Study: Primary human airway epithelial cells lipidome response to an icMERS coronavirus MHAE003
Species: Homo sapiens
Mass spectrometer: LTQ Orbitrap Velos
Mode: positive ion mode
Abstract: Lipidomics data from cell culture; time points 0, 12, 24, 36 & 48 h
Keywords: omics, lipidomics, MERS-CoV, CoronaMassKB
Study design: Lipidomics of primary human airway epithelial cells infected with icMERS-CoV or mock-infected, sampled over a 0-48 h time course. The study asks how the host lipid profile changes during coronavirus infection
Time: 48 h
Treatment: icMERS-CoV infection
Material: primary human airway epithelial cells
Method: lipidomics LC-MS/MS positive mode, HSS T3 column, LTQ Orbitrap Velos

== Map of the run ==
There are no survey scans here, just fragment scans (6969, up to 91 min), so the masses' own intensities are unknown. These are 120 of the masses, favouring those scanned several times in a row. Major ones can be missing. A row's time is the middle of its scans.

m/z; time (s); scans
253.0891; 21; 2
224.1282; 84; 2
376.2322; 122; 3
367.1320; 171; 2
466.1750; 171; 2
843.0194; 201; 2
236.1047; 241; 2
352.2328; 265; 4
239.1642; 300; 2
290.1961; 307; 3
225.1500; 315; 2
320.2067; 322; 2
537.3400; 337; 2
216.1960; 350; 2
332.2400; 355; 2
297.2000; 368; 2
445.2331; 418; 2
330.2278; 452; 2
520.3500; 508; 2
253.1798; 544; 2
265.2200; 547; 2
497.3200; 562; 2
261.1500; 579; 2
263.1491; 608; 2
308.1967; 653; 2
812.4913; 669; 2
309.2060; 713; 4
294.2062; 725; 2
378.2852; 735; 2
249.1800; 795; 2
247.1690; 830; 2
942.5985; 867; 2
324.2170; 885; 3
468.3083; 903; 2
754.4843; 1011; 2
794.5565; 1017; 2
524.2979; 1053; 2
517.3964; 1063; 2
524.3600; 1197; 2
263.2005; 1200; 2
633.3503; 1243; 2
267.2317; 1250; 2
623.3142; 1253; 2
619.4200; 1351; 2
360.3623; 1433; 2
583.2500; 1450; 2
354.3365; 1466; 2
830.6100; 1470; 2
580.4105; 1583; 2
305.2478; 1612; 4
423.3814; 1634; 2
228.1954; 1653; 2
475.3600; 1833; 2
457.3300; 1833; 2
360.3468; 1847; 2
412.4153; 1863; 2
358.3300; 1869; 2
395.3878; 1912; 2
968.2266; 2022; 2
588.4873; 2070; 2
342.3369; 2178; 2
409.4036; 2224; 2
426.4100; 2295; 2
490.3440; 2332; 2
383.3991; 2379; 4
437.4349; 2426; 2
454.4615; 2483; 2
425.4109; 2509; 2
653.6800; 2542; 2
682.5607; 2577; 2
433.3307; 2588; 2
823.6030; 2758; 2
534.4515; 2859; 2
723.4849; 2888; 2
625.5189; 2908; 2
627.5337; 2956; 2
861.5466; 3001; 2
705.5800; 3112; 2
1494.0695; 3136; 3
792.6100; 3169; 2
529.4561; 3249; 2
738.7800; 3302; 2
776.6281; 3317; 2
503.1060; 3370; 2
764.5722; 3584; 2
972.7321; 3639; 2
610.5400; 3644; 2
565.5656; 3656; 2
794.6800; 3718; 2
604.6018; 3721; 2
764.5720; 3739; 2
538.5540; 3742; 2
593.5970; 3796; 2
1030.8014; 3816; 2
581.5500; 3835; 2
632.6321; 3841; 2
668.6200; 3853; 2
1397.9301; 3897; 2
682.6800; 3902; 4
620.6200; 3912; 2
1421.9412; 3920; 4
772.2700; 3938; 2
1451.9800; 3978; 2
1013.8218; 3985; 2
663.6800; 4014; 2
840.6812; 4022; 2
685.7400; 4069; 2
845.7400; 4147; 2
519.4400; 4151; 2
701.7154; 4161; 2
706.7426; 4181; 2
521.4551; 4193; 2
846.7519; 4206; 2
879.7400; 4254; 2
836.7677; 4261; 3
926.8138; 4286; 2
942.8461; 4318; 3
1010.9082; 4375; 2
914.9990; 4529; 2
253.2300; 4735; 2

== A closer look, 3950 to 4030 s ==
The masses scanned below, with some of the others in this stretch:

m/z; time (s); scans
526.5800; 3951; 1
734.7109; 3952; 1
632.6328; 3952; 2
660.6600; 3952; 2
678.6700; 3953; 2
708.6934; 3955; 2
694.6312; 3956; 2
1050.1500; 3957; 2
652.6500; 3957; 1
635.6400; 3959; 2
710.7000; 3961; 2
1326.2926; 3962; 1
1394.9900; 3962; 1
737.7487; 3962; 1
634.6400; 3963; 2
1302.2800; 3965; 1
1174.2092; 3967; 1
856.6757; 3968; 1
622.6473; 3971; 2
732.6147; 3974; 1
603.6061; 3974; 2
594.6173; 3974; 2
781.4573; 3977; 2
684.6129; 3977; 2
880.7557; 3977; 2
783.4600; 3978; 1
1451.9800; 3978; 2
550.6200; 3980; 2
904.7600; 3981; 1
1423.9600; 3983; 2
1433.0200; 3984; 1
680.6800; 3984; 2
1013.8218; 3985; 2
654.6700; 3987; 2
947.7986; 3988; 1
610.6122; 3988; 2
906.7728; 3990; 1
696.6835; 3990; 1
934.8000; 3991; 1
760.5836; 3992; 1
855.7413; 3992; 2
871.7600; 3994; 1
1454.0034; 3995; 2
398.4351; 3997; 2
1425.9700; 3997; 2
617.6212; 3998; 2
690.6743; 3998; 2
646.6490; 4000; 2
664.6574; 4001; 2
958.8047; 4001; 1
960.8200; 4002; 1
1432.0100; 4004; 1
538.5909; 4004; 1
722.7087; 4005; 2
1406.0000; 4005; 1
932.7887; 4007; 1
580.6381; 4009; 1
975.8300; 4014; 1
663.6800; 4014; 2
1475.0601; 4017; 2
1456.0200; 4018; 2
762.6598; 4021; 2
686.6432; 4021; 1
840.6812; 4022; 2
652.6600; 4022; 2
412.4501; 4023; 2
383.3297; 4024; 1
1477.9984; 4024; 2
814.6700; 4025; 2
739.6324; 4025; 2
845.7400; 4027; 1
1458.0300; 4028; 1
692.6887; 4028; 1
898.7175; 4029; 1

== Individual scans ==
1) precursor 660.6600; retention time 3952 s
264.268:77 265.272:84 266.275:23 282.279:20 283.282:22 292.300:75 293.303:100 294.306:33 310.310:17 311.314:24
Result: No confident formula. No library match.

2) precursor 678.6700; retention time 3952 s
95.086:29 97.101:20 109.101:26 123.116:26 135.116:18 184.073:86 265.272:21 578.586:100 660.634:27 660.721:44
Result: Small ions: 135.116 C10H15+, 123.116 C9H15+, 109.101 C8H13+, 97.101 C7H13+, 95.086 C7H11+. No confident formula. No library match.

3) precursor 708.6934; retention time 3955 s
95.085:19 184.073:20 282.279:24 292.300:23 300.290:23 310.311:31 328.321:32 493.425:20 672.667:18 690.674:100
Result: Small ions: 95.085 C7H11+. No confident formula. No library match.

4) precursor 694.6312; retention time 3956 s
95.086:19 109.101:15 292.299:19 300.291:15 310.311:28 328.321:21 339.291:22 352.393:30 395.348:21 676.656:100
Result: Tentative composition C43H84NO5+. (p = 0.75).
Assigned peaks:
95.086: C7H11+
109.101: C8H13+
292.299: C20H38N+
300.291: C18H38NO2+
310.311: C20H40NO+
328.321: C20H42NO2+
339.291: C21H39O3+
352.393: C24H50N+

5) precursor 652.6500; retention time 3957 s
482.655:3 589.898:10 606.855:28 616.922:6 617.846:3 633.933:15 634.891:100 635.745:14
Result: Likely inorganic or metal-containing ion. (p = 0.65)

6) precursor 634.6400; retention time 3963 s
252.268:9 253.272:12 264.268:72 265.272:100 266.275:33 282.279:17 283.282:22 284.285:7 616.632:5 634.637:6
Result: Tentative composition C42H82NO2+. The selected precursor is its M+2 isotope peak.

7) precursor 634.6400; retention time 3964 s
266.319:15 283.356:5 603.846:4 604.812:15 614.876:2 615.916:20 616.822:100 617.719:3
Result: Tentative composition C42H82NO2+. The selected precursor is its M+2 isotope peak.

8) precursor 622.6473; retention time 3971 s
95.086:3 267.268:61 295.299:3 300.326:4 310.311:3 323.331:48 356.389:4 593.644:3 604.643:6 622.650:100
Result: Tentative composition C41H84NO2+. (p = 0.86).
Assigned peaks:
95.086: C7H11+
267.268: C18H35O+
295.299: C20H39O+
300.326: C19H42NO+
310.311: C20H40NO+
323.331: C22H43O+
356.389: C23H50NO+
622.650: C41H84NO2+ (precursor)

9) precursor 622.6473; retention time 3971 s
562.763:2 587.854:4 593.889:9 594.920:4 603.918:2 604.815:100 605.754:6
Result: Likely inorganic or metal-containing ion. (p = 0.65)

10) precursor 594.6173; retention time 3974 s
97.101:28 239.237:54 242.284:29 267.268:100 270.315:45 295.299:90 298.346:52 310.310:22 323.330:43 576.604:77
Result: C39H80NO2+; most likely C39H79NO2 as [M+H]+. No structure assigned. A better scan would help confirm this. (p = 0.84).
Assigned peaks:
97.101: C7H13+
239.237: C16H31O+
242.284: C16H36N+
267.268: C18H35O+
270.315: C18H40N+
295.299: C20H39O+
298.346: C20H44N+
310.310: C20H40NO+
323.330: C22H43O+

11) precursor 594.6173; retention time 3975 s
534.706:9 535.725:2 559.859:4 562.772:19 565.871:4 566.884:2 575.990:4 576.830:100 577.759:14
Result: Likely inorganic or metal-containing ion. (p = 0.65)

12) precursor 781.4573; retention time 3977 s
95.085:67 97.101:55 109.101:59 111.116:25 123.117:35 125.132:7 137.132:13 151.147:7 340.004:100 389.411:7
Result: Small ions: 151.147 C11H19+, 137.132 C10H17+, 125.132 C9H17+, 123.117 C9H15+, 111.116 C8H15+, 109.101 C8H13+, 97.101 C7H13+, 95.085 C7H11+. No confident formula. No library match.

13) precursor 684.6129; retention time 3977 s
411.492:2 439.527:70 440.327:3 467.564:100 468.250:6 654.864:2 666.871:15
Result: Ion formula C41H82NO6+; adduct and structure open. A better scan would help confirm this.

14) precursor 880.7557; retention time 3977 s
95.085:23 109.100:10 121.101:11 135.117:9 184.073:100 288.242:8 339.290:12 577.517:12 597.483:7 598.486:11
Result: Small ions: 135.117 C10H15+, 121.101 C9H13+, 95.085 C7H11+. No confident formula. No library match.

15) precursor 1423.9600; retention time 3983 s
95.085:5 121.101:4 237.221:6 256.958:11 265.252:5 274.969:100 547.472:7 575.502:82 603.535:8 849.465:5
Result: A weak lead: CL 68:4, C77H142O17P2, [M+Na]+. (p = 0.53).
Assigned peaks:
95.085: C7H11+
121.101: C9H13+
237.221: C16H29O+
256.958: C3H8NaO8P2+
265.252: C18H33O+
274.969: C3H10NaO9P2+

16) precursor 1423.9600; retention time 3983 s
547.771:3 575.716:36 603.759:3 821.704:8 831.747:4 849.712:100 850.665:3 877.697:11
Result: Tentative composition C77H142NaO17P2+. A better scan would help confirm this. Some main peaks are unassigned, so the spectrum may be mixed.

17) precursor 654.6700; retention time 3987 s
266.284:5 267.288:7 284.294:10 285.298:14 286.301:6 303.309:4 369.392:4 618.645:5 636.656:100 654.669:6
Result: Tentative composition C42H86NO3+. The selected precursor is its M+2 isotope peak.

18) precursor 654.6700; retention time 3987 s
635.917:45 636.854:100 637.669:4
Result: Tentative composition C42H86NO3+. The selected precursor is its M+2 isotope peak.

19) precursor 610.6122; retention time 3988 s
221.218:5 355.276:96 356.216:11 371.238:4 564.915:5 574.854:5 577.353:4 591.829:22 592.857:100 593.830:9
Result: Ion formula C39H80NO3+; adduct and structure open. A better scan would help confirm this.

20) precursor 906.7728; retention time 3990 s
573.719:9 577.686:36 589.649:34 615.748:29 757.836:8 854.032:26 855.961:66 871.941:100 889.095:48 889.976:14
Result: Likely siloxane background ion. A better scan would help confirm this. (p = 0.93)

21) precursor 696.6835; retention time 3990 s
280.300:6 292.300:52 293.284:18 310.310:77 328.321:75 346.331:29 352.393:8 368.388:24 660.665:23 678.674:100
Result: A weak lead: Cer 44:0;O3, C44H89NO4, [M+H]+. (p = 0.61).
Assigned peaks:
280.300: C19H38N+
292.300: C20H38N+
293.284: C20H37O+
310.310: C20H40NO+
328.321: C20H42NO2+
346.331: C20H44NO3+
352.393: C24H50N+
368.388: C24H50NO+
660.665: C44H86NO2+ (loss of 2 H2O)
678.674: C44H88NO3+ (loss of H2O)

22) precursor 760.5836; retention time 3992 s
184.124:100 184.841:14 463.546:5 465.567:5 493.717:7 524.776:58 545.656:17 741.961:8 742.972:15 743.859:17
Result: Likely the lipid PC 34:1 (C42H82NO8P, [M+H]+).

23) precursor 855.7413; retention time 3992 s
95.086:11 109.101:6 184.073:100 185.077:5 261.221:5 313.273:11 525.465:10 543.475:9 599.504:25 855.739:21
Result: Small ions: 109.101 C8H13+, 95.086 C7H11+. No confident formula. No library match.

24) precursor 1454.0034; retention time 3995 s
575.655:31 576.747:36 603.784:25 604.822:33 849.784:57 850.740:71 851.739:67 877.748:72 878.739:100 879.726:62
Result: Tentative composition C79H146NaO17P2+. The selected precursor is its M+2 isotope peak.

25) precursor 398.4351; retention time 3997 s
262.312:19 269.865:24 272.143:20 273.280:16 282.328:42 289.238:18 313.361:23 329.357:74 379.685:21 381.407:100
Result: Tentative composition C26H56NO+. Some main peaks are unassigned, so the spectrum may be mixed.

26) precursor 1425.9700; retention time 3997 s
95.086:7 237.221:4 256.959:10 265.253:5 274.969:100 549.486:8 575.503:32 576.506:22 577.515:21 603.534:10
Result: A weak lead: CL 68:3, C77H144O17P2, [M+Na]+. (p = 0.57).
Assigned peaks:
95.086: C7H11+
256.959: C3H8NaO8P2+
265.253: C18H33O+
274.969: C3H10NaO9P2+

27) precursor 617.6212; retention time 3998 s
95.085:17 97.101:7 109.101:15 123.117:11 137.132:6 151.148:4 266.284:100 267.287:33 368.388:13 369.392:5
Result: Small ions: 137.132 C10H17+, 123.117 C9H15+, 109.101 C8H13+, 97.101 C7H13+, 95.085 C7H11+. No confident formula. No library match.

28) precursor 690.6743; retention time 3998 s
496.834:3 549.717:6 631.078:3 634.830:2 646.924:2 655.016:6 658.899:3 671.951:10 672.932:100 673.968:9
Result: Likely inorganic or metal-containing ion. (p = 0.65)

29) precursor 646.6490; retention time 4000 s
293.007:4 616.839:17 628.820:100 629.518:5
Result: Likely inorganic or metal-containing ion. A better scan would help confirm this. (p = 0.78)

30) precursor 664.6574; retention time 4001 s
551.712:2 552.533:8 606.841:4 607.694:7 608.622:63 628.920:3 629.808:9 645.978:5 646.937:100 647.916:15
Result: Likely inorganic or metal-containing ion. (p = 0.65)

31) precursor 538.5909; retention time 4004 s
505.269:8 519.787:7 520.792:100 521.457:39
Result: Tentative composition C36H76NO+.

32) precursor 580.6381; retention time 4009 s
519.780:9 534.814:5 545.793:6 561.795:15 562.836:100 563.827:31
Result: Ion formula C39H82NO+; adduct and structure open. A better scan would help confirm this.

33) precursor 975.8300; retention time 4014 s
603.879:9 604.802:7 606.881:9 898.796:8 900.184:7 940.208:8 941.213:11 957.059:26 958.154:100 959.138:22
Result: Tentative composition C59H111N2O8+. This ion alone may not settle the call. Some main peaks are unassigned, so the spectrum may be mixed.

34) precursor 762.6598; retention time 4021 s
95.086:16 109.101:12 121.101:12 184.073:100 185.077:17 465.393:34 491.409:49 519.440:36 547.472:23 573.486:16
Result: Lipid: TG 44:3 (C47H84O6, [M+NH4]+). Sum composition; the individual chains are not resolved.
Assigned peaks:
95.086: C7H11+
109.101: C8H13+
121.101: C9H13+
465.393: C29H53O4+
491.409: C31H55O4+
519.440: C33H59O4+
547.472: C35H63O4+
573.486: C37H65O4+ (loss of C10H23NO2)

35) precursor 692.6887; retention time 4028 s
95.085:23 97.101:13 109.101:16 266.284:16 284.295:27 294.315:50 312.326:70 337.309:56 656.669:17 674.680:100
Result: Likely the lipid Cer 45:1;O2 (C45H89NO3, [M+H]+). (p = 0.75).
Assigned peaks:
95.085: C7H11+
97.101: C7H13+
109.101: C8H13+
266.284: C18H36N+
284.295: C18H38NO+
294.315: C20H40N+
312.326: C20H42NO+
337.309: C22H41O2+
656.669: C45H86NO+ (loss of 2 H2O)
674.680: C45H88NO2+ (loss of H2O)

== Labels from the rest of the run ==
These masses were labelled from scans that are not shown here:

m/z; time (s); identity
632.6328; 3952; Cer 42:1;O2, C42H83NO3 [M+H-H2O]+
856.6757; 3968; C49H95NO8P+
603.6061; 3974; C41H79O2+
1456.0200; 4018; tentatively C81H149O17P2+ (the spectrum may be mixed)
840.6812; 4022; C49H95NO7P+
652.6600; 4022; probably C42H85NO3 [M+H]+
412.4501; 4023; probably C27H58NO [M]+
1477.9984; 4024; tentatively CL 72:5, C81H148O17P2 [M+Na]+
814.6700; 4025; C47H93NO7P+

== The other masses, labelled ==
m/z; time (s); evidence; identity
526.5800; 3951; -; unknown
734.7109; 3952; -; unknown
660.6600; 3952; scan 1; unknown
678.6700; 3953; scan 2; unknown
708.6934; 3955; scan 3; unknown
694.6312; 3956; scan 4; tentatively C43H84NO5+
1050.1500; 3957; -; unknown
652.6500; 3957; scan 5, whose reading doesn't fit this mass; unknown
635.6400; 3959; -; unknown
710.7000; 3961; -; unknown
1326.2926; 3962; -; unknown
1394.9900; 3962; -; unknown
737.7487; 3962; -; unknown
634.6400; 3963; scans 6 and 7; perhaps an isotope peak of C42H82NO2+
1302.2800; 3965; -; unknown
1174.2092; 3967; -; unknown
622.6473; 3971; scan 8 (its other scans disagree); tentatively C41H84NO2+
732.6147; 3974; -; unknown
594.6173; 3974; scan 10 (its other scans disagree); probably C39H79NO2 [M+H]+
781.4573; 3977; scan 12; unknown
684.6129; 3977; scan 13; probably C41H82NO6+
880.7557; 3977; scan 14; unknown
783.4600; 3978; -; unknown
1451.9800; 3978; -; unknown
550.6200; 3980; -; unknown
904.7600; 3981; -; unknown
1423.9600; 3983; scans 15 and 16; tentatively CL 68:4, C77H142O17P2 [M+Na]+
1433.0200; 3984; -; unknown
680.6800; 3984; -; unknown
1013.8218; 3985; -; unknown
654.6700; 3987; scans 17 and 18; perhaps an isotope peak of C42H86NO3+
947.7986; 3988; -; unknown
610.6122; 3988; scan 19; probably C39H80NO3+
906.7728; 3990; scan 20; probably a siloxane background ion
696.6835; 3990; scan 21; tentatively Cer 44:0;O3, C44H89NO4 [M+H]+
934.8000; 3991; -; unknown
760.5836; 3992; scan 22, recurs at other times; likely PC 34:1, C42H82NO8P [M+H]+ (perhaps background, or a peak's tail)
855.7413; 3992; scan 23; unknown
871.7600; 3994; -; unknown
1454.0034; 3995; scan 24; perhaps an isotope peak of C79H146NaO17P2+
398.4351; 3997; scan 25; tentatively C26H56NO+ (the spectrum may be mixed)
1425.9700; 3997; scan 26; tentatively CL 68:3, C77H144O17P2 [M+Na]+
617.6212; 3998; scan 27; unknown
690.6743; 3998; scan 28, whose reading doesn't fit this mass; unknown
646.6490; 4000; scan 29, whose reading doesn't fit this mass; unknown
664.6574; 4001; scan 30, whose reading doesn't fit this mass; unknown
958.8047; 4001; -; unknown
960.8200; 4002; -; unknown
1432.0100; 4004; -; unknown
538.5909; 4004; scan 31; tentatively C36H76NO+
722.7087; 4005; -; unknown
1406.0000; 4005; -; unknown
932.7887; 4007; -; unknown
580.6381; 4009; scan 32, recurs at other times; probably C39H82NO+ (perhaps background, or a peak's tail)
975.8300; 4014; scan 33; tentatively C59H111N2O8+ (the spectrum may be mixed)
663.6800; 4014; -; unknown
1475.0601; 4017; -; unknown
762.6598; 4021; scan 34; TG 44:3, C47H84O6 [M+NH4]+
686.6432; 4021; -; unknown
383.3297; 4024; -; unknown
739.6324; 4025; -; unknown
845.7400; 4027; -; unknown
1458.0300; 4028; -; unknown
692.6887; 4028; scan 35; likely Cer 45:1;O2, C45H89NO3 [M+H]+
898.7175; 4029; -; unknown